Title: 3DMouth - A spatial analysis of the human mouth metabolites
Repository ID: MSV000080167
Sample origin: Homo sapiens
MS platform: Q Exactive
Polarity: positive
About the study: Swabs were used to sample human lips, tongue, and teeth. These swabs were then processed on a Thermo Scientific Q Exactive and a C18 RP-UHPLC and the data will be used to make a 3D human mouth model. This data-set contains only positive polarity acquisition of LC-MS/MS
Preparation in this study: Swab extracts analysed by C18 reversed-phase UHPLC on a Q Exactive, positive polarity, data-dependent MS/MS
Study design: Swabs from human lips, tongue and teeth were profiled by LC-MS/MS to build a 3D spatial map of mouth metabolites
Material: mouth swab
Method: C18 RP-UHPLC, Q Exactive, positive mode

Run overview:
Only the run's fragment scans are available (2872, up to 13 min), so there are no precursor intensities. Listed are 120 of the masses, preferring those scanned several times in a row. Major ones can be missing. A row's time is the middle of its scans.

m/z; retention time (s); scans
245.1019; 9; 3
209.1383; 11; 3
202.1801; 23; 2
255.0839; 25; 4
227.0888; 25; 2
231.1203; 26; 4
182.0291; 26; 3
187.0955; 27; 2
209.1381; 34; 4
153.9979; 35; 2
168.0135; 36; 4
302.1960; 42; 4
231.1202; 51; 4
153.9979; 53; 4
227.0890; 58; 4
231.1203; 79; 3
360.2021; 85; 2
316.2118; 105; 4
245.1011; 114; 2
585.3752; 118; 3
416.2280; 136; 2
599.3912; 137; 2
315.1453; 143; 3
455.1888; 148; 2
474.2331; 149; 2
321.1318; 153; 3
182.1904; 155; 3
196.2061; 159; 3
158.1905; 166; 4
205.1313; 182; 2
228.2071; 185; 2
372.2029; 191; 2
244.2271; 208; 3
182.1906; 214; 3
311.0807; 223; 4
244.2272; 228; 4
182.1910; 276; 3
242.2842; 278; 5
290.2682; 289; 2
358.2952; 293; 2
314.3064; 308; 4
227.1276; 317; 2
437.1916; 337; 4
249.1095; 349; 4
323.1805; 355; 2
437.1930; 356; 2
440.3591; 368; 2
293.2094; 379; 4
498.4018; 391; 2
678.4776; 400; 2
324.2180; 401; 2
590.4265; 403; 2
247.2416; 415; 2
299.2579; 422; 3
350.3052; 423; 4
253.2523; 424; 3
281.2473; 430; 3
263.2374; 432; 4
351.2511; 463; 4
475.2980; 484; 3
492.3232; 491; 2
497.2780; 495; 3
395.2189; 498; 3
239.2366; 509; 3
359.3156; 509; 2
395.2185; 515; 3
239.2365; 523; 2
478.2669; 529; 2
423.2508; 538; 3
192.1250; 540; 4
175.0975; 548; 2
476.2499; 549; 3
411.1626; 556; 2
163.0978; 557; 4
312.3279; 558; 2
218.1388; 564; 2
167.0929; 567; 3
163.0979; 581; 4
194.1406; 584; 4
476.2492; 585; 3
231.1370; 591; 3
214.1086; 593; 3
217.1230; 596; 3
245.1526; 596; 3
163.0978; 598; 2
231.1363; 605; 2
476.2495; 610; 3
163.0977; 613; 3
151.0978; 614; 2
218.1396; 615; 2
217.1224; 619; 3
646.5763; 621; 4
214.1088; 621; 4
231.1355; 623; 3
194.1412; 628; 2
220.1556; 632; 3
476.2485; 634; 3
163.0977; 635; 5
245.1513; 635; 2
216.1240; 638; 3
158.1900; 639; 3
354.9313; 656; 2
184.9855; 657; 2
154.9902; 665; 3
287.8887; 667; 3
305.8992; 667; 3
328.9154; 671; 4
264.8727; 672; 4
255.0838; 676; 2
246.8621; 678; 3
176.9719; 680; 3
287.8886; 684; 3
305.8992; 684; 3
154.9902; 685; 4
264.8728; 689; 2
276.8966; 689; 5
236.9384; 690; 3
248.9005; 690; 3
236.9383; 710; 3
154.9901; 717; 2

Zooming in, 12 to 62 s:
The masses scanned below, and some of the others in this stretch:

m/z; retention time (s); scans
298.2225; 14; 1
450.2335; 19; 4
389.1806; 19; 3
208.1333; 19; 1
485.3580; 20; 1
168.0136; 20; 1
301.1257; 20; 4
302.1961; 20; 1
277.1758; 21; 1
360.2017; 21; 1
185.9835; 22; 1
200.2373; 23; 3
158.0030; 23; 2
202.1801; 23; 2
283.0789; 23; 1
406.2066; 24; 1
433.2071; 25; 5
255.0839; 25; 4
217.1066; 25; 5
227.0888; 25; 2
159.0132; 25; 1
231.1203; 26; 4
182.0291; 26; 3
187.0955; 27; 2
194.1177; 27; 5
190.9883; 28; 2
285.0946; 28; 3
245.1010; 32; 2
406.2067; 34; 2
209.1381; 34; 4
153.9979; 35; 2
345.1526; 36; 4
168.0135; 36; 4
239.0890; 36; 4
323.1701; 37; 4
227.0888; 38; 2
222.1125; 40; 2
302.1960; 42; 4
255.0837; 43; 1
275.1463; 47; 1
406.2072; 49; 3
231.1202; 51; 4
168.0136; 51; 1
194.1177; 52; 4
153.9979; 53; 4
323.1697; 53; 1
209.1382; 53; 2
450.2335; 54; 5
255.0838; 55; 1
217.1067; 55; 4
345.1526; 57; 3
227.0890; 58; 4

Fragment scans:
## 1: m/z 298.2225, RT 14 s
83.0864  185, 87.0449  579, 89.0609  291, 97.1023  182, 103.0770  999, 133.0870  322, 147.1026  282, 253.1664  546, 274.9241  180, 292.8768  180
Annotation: Ion C13H32NO6+, likely [M+NH4]+ of C13H28O6; structure open. Confidence 0.91.
Peaks: 253.1664 C11H25O6+ | 147.1026 C7H15O3+ | 133.0870 C6H13O3+ | 103.0770 C5H11O2+ | 97.1023 C7H13+ | 89.0609 C4H9O2+ | 87.0449 C4H7O2+ | 83.0864 C6H11+

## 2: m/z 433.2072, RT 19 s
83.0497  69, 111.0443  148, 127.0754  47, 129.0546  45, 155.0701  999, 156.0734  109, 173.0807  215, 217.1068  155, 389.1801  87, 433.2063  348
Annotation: Tentatively 1,4,7,14,17,20-hexaoxacyclohexacosane-8,13,21,26-tetrone, O=C1CCCCC(=O)OCCOCCOC(=O)CCCCC(=O)OCCOCCO1 (C20H32O10, [M+H]+). Confidence 0.67.
Ranked candidates for C20H32O10 [M+H]+: 1,4,7,14,17,20-hexaoxacyclohexacosane-8,13,21,26-tetrone, O=C1CCCCC(=O)OCCOCCOC(=O)CCCCC(=O)OCCOCCO1: 0.67 | none of these: 0.33
Peaks: 433.2063 C20H33O10+ precursor | 389.1801 C18H29O9+ | 217.1068 C10H17O5+ | 173.0807 C8H13O4+ | 155.0701 C8H11O3+ | 129.0546 C6H9O3+ | 127.0754 C7H11O2+ | 111.0443 C6H7O2+ | 83.0497 C5H7O+

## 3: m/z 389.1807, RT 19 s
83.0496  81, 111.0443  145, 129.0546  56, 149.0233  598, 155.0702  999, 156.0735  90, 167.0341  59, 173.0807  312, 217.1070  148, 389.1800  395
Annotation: Tentatively 1,4,7,14,17-pentaoxacyclotricosane-8,13,18,23-tetrone, O=C1CCCCC(=O)OCCOC(=O)CCCCC(=O)OCCOCCO1 (C18H28O9, [M+H]+). Confidence 0.65.
Ranked candidates for C18H28O9 [M+H]+: 1,4,7,14,17-pentaoxacyclotricosane-8,13,18,23-tetrone, O=C1CCCCC(=O)OCCOC(=O)CCCCC(=O)OCCOCCO1: 0.65 | none of these: 0.35
Peaks: 389.1800 C18H29O9+ precursor | 217.1070 C10H17O5+ | 173.0807 C8H13O4+ | 167.0341 C8H7O4+ | 155.0702 C8H11O3+ | 149.0233 C8H5O3+ | 129.0546 C6H9O3+ | 111.0443 C6H7O2+ | 83.0496 C5H7O+

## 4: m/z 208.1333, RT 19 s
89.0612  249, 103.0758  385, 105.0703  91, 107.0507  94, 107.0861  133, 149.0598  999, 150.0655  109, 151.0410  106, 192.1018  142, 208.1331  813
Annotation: Ion formula C12H18NO2+; adduct and structure open. Confidence 1.00.
Peaks: 208.1331 C12H18NO2+ precursor | 192.1018 C11H14NO2+ | 149.0598 C9H9O2+ | 107.0861 C8H11+ | 107.0507 C7H7O+ | 105.0703 C8H9+ | 103.0758 C5H11O2+

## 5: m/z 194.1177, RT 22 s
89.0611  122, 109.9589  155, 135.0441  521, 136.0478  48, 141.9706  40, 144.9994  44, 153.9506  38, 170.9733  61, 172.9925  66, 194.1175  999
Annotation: Ion formula probably C11H16NO2+. Confidence 0.60.
Peaks: 194.1175 C11H16NO2+ precursor | 135.0441 C8H7O2+

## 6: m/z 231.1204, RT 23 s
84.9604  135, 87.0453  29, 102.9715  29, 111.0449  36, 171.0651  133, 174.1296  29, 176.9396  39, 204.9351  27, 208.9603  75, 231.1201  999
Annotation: Ion formula probably C9H20NaO5+. This scan alone may not settle the call.

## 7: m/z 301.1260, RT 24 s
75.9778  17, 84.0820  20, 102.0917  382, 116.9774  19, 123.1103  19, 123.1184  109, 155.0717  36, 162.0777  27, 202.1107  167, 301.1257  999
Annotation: By mass alone: 123.1184 C9H15+, 84.0820 C5H10N+.

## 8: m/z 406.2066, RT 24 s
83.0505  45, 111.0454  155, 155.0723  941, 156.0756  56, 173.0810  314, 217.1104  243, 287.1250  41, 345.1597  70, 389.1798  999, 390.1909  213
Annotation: Ion formula C18H32NO9+; adduct and structure open. Confidence 0.99.
Peaks: 389.1798 C18H29O9+ | 173.0810 C8H13O4+ | 155.0723 C8H11O3+ | 111.0454 C6H7O2+ | 83.0505 C5H7O+

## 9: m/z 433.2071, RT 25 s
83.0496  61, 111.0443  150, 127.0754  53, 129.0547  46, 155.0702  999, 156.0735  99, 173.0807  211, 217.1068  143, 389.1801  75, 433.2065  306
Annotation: Tentatively 1,4,7,14,17,20-hexaoxacyclohexacosane-8,13,21,26-tetrone, O=C1CCCCC(=O)OCCOCCOC(=O)CCCCC(=O)OCCOCCO1 (C20H32O10, [M+H]+). Confidence 0.67.
Ranked candidates for C20H32O10 [M+H]+: 1,4,7,14,17,20-hexaoxacyclohexacosane-8,13,21,26-tetrone, O=C1CCCCC(=O)OCCOCCOC(=O)CCCCC(=O)OCCOCCO1: 0.67 | none of these: 0.33
Peaks: 433.2065 C20H33O10+ precursor | 389.1801 C18H29O9+ | 217.1068 C10H17O5+ | 173.0807 C8H13O4+ | 155.0702 C8H11O3+ | 129.0547 C6H9O3+ | 127.0754 C7H11O2+ | 111.0443 C6H7O2+ | 83.0496 C5H7O+

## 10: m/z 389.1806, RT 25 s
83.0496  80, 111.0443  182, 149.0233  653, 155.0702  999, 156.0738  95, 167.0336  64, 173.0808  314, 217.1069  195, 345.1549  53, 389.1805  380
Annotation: Tentatively 1,4,7,14,17-pentaoxacyclotricosane-8,13,18,23-tetrone, O=C1CCCCC(=O)OCCOC(=O)CCCCC(=O)OCCOCCO1 (C18H28O9, [M+H]+). Confidence 0.65.
Ranked candidates for C18H28O9 [M+H]+: 1,4,7,14,17-pentaoxacyclotricosane-8,13,18,23-tetrone, O=C1CCCCC(=O)OCCOC(=O)CCCCC(=O)OCCOCCO1: 0.65 | none of these: 0.35
Peaks: 389.1805 C18H29O9+ precursor | 345.1549 C16H25O8+ | 217.1069 C10H17O5+ | 173.0808 C8H13O4+ | 167.0336 C8H7O4+ | 155.0702 C8H11O3+ | 149.0233 C8H5O3+ | 111.0443 C6H7O2+ | 83.0496 C5H7O+

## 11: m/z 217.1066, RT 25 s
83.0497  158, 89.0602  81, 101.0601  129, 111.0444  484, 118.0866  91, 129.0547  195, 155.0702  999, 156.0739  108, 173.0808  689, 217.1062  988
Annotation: Ion formula C10H17O5+; adduct and structure open. Confidence 0.99.
Peaks: 217.1062 C10H17O5+ precursor | 173.0808 C8H13O4+ | 155.0702 C8H11O3+ | 129.0547 C6H9O3+ | 111.0444 C6H7O2+ | 101.0601 C5H9O2+ | 89.0602 C4H9O2+ | 83.0497 C5H7O+

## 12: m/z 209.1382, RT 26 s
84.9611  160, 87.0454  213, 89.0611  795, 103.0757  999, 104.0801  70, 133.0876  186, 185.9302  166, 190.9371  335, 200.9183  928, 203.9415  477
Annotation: [M+H]+ of C9H20O5, probably COCCOCCOCCOCCO. Confidence 0.74.
Ranked candidates for C9H20O5 [M+H]+: COCCOCCOCCOCCO: 0.74 | none of these: 0.26
Peaks: 133.0876 C6H13O3+ | 103.0757 C5H11O2+ | 89.0611 C4H9O2+ | 87.0454 C4H7O2+

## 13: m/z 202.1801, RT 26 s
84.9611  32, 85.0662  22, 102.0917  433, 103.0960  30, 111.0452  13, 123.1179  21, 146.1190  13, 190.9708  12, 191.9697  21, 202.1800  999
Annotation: Tentatively 4-Hydroxy-1-(2-hydroxyethyl)-2,2,6,6-tetramethylpiperidine, CC1(C)CC(O)CC(C)(C)N1CCO (C11H23NO2, [M+H]+). Confidence 0.69. Class: Piperidines.
Ranked candidates for C11H23NO2 [M+H]+: 4-Hydroxy-1-(2-hydroxyethyl)-2,2,6,6-tetramethylpiperidine, CC1(C)CC(O)CC(C)(C)N1CCO: 0.69 | 1-(2-hydroxyethyl)-2,2,5,6-tetramethylpiperidin-4-ol, CC1C(O)CC(C)(C)N(CCO)C1C: 0.03 | none of these: 0.28
Peaks: 202.1800 C11H24NO2+ precursor | 123.1179 C9H15+ | 102.0917 C5H12NO+ | 85.0662 C5H9O+

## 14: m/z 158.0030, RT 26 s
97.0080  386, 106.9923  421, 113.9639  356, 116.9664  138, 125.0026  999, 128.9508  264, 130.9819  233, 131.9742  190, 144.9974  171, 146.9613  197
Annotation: Likely inorganic or metal-containing ion. Confidence 0.80.

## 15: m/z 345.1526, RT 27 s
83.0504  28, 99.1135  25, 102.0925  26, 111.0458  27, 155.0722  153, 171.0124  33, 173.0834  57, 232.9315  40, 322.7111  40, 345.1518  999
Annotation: Ion formula C14H26NaO8+; adduct and structure open. Another ion of the same compound would help confirm this.

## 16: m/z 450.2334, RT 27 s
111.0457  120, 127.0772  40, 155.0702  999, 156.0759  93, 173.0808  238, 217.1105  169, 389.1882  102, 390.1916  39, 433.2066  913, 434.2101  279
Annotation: [M+NH4]+ of C20H32O10, probably 1,4,7,14,17,20-hexaoxacyclohexacosane-8,13,21,26-tetrone, O=C1CCCCC(=O)OCCOCCOC(=O)CCCCC(=O)OCCOCCO1. Confidence 0.74.
Ranked candidates for C20H32O10 [M+NH4]+: 1,4,7,14,17,20-hexaoxacyclohexacosane-8,13,21,26-tetrone, O=C1CCCCC(=O)OCCOCCOC(=O)CCCCC(=O)OCCOCCO1: 0.74 | none of these: 0.26
Peaks: 433.2066 C20H33O10+ | 173.0808 C8H13O4+ | 155.0702 C8H11O3+ | 111.0457 C6H7O2+

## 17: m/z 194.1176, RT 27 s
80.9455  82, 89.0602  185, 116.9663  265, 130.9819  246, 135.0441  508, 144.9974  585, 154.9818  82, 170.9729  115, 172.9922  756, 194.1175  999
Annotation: Ion formula probably C11H16NO2+. Much of the strong signal is not assigned to this ion.

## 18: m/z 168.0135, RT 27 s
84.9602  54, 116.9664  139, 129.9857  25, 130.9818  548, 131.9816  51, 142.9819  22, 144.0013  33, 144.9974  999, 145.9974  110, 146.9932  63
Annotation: Likely inorganic or metal-containing ion. This scan alone may not settle the call. Confidence 0.78.

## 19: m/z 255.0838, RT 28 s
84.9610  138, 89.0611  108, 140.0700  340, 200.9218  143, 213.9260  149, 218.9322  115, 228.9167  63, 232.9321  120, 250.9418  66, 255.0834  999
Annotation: Ion formula C10H16NaO6+; adduct and structure open. Another ion of the same compound would help confirm this.

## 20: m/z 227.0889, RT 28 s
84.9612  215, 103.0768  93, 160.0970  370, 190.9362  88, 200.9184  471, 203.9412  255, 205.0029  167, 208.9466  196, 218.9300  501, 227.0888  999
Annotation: Likely inorganic or metal-containing ion. This scan alone may not settle the call. Confidence 0.78.

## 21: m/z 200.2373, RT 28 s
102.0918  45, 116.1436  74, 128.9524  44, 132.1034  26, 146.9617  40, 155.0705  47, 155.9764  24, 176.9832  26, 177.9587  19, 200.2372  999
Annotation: Ion formula C13H30N+; adduct and structure open. This scan alone may not settle the call.

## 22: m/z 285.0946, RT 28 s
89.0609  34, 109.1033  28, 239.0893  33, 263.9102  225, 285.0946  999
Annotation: Ion formula C11H18NaO7+; adduct and structure open. Another ion of the same compound would help confirm this.

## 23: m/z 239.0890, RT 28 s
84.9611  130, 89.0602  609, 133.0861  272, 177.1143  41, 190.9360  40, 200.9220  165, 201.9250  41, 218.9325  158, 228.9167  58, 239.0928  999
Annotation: By mass alone: 89.0602 C4H9O2+. Possible markers: 89.0602 (polyethylene glycol unit).

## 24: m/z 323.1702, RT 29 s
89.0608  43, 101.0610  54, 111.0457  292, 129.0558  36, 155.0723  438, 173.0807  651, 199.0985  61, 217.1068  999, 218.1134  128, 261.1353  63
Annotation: Ion formula C14H27O8+; adduct and structure open. Confidence 0.98.
Peaks: 261.1353 C12H21O6+ | 217.1068 C10H17O5+ | 173.0807 C8H13O4+ | 155.0723 C8H11O3+ | 111.0457 C6H7O2+ | 101.0610 C5H9O2+ | 89.0608 C4H9O2+

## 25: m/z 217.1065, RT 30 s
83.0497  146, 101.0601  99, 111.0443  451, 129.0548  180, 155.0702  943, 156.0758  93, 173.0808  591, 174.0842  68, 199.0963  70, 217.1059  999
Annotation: Ion formula C10H17O5+; adduct and structure open. Confidence 0.99.
Peaks: 217.1059 C10H17O5+ precursor | 199.0963 C10H15O4+ | 173.0808 C8H13O4+ | 155.0702 C8H11O3+ | 129.0548 C6H9O3+ | 111.0443 C6H7O2+ | 101.0601 C5H9O2+ | 83.0497 C5H7O+

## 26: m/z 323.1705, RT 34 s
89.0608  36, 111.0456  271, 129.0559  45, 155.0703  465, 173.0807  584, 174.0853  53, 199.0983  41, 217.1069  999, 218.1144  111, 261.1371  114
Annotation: Ion formula C14H27O8+; adduct and structure open. Confidence 0.98. Class: Fatty Acyls.
Peaks: 217.1069 C10H17O5+ | 173.0807 C8H13O4+ | 155.0703 C8H11O3+ | 129.0559 C6H9O3+ | 111.0456 C6H7O2+

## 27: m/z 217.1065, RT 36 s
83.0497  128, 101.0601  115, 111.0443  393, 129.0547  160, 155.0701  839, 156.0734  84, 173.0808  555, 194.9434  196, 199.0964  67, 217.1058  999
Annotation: Ion formula C10H17O5+; adduct and structure open. Confidence 0.99.
Peaks: 217.1058 C10H17O5+ precursor | 199.0964 C10H15O4+ | 173.0808 C8H13O4+ | 155.0701 C8H11O3+ | 129.0547 C6H9O3+ | 111.0443 C6H7O2+ | 101.0601 C5H9O2+ | 83.0497 C5H7O+

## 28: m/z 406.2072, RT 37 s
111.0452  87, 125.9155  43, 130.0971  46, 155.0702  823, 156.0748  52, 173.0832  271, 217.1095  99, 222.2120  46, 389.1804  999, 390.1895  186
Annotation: Ion formula C18H32NO9+; adduct and structure open. Confidence 0.99.
Peaks: 389.1804 C18H29O9+ | 217.1095 C10H17O5+ | 155.0702 C8H11O3+ | 111.0452 C6H7O2+

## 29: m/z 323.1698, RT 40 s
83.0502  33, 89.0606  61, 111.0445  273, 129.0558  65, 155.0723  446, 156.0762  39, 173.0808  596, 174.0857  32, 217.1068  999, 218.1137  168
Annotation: Ion formula C14H27O8+; adduct and structure open. Confidence 0.98.
Peaks: 217.1068 C10H17O5+ | 173.0808 C8H13O4+ | 129.0558 C6H9O3+ | 111.0445 C6H7O2+ | 89.0606 C4H9O2+

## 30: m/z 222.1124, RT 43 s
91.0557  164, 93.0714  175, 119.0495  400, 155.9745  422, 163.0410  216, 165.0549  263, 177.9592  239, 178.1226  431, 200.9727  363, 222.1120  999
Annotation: Ion formula C12H16NO3+; adduct and structure open. Confidence 0.96.
Peaks: 222.1120 C12H16NO3+ precursor | 178.1226 C11H16NO+ | 165.0549 C9H9O3+ | 163.0410 C9H7O3+ | 119.0495 C8H7O+ | 93.0714 C7H9+ | 91.0557 C7H7+

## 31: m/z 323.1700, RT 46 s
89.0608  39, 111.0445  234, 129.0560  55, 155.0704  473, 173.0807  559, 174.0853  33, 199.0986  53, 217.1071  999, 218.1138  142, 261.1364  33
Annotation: Ion formula C14H27O8+; adduct and structure open. Confidence 0.98.
Peaks: 217.1071 C10H17O5+ | 173.0807 C8H13O4+ | 155.0704 C8H11O3+ | 129.0560 C6H9O3+ | 111.0445 C6H7O2+

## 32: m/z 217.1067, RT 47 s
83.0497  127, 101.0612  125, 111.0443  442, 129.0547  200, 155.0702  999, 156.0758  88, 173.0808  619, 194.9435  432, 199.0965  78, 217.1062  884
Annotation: Ion formula C10H17O5+; adduct and structure open. Confidence 0.99.
Peaks: 217.1062 C10H17O5+ precursor | 199.0965 C10H15O4+ | 173.0808 C8H13O4+ | 155.0702 C8H11O3+ | 129.0547 C6H9O3+ | 111.0443 C6H7O2+ | 101.0612 C5H9O2+ | 83.0497 C5H7O+

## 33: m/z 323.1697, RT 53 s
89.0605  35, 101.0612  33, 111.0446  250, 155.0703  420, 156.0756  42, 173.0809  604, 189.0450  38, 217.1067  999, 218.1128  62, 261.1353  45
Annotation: Ion formula C14H27O8+; adduct and structure open. Confidence 0.98.
Peaks: 261.1353 C12H21O6+ | 217.1067 C10H17O5+ | 173.0809 C8H13O4+ | 155.0703 C8H11O3+ | 111.0446 C6H7O2+

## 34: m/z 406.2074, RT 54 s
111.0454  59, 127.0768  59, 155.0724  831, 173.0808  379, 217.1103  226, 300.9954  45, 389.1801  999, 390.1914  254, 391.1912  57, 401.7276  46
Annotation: Ion formula C18H32NO9+; adduct and structure open. Confidence 0.99.
Peaks: 389.1801 C18H29O9+ | 173.0808 C8H13O4+ | 127.0768 C7H11O2+ | 111.0454 C6H7O2+

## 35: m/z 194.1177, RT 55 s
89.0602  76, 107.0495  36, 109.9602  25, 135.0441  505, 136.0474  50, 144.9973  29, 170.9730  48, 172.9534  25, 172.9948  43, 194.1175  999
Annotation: Ion formula C11H16NO2+; adduct and structure open. Confidence 0.99.
Peaks: 194.1175 C11H16NO2+ precursor | 135.0441 C8H7O2+ | 107.0495 C7H7O+

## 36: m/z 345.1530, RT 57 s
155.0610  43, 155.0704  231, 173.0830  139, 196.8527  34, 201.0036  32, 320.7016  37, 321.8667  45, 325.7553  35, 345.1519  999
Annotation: Ion formula C14H26NaO8+; adduct and structure open. Another ion of the same compound would help confirm this. Confidence 0.95.
Peaks: 345.1519 C14H26NaO8+ precursor | 173.0830 C8H13O4+ | 155.0704 C8H11O3+

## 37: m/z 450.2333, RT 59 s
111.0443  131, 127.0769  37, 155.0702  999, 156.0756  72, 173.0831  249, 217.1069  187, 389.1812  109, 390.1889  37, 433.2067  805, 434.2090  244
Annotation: Ion formula C20H36NO10+; adduct and structure open. Confidence 0.99.
Peaks: 433.2067 C20H33O10+ | 389.1812 C18H29O9+ | 217.1069 C10H17O5+ | 155.0702 C8H11O3+ | 111.0443 C6H7O2+

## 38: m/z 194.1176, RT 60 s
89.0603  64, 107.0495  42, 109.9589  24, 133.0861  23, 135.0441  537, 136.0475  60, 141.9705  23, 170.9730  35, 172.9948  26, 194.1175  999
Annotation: Ion formula C11H16NO2+; adduct and structure open. Confidence 0.99.
Peaks: 194.1175 C11H16NO2+ precursor | 135.0441 C8H7O2+ | 107.0495 C7H7O+

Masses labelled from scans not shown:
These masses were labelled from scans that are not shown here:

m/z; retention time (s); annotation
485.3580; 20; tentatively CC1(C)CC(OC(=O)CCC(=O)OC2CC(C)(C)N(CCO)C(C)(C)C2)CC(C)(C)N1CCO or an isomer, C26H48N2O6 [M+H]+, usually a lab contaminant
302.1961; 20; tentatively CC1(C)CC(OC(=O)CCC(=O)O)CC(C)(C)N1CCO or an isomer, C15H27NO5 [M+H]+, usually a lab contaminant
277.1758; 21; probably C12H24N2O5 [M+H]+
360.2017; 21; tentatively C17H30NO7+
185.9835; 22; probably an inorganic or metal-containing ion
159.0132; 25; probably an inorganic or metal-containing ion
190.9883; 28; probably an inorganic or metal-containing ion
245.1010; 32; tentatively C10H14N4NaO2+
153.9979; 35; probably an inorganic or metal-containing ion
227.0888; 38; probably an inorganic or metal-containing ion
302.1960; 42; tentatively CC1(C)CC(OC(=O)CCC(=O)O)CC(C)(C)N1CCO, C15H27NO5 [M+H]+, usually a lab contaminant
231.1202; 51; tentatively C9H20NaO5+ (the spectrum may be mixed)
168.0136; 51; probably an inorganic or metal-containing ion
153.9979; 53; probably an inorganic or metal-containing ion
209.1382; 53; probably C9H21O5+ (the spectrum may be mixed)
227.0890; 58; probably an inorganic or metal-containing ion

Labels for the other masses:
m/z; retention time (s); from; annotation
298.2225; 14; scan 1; probably C13H28O6 [M+NH4]+
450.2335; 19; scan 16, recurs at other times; likely 1,4,7,14,17,20-hexaoxacyclohexacosane-8,13,21,26-tetrone, C20H32O10 [M+NH4]+, usually a lab contaminant (perhaps background, or a peak's tail)
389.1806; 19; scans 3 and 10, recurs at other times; tentatively 1,4,7,14,17-pentaoxacyclotricosane-8,13,18,23-tetrone, C18H28O9 [M+H]+, usually a lab contaminant (perhaps background, or a peak's tail)
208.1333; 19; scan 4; C12H18NO2+
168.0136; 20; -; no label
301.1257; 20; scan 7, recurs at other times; no label (perhaps background, or a peak's tail)
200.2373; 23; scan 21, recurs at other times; probably C13H30N+ (perhaps background, or a peak's tail)
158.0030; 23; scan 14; probably an inorganic or metal-containing ion
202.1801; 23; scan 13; tentatively 4-Hydroxy-1-(2-hydroxyethyl)-2,2,6,6-tetramethylpiperidine, C11H23NO2 [M+H]+, usually a lab contaminant
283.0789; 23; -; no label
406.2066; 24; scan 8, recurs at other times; C18H32NO9+ (perhaps background, or a peak's tail)
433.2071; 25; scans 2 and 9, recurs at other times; tentatively 1,4,7,14,17,20-hexaoxacyclohexacosane-8,13,21,26-tetrone, C20H32O10 [M+H]+, usually a lab contaminant (perhaps background, or a peak's tail)
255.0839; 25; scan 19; probably C10H16NaO6+
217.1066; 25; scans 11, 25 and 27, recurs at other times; C10H17O5+ (perhaps background, or a peak's tail)
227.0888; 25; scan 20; probably an inorganic or metal-containing ion
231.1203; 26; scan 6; tentatively C9H20NaO5+
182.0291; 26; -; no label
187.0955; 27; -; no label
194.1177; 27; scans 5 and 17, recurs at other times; tentatively C11H16NO2+ (perhaps background, or a peak's tail)
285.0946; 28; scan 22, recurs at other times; probably C11H18NaO7+ (perhaps background, or a peak's tail)
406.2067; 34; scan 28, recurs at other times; C18H32NO9+ (perhaps background, or a peak's tail)
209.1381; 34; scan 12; likely COCCOCCOCCOCCO, C9H20O5 [M+H]+, usually a lab contaminant
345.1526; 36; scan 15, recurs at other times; probably C14H26NaO8+ (perhaps background, or a peak's tail)
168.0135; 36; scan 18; probably an inorganic or metal-containing ion
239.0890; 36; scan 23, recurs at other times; no label (perhaps background, or a peak's tail)
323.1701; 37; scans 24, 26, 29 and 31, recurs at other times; C14H27O8+ (perhaps background, or a peak's tail)
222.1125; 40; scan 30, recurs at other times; C12H16NO3+ (perhaps background, or a peak's tail)
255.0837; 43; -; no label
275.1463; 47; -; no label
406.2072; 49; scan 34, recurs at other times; C18H32NO9+ (perhaps background, or a peak's tail)
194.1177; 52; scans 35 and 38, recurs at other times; C11H16NO2+ (perhaps background, or a peak's tail)
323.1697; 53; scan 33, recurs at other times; C14H27O8+ (perhaps background, or a peak's tail)
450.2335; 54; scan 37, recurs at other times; C20H36NO10+ (perhaps background, or a peak's tail)
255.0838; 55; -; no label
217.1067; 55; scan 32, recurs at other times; C10H17O5+ (perhaps background, or a peak's tail)
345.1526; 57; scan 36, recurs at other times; probably C14H26NaO8+ (perhaps background, or a peak's tail)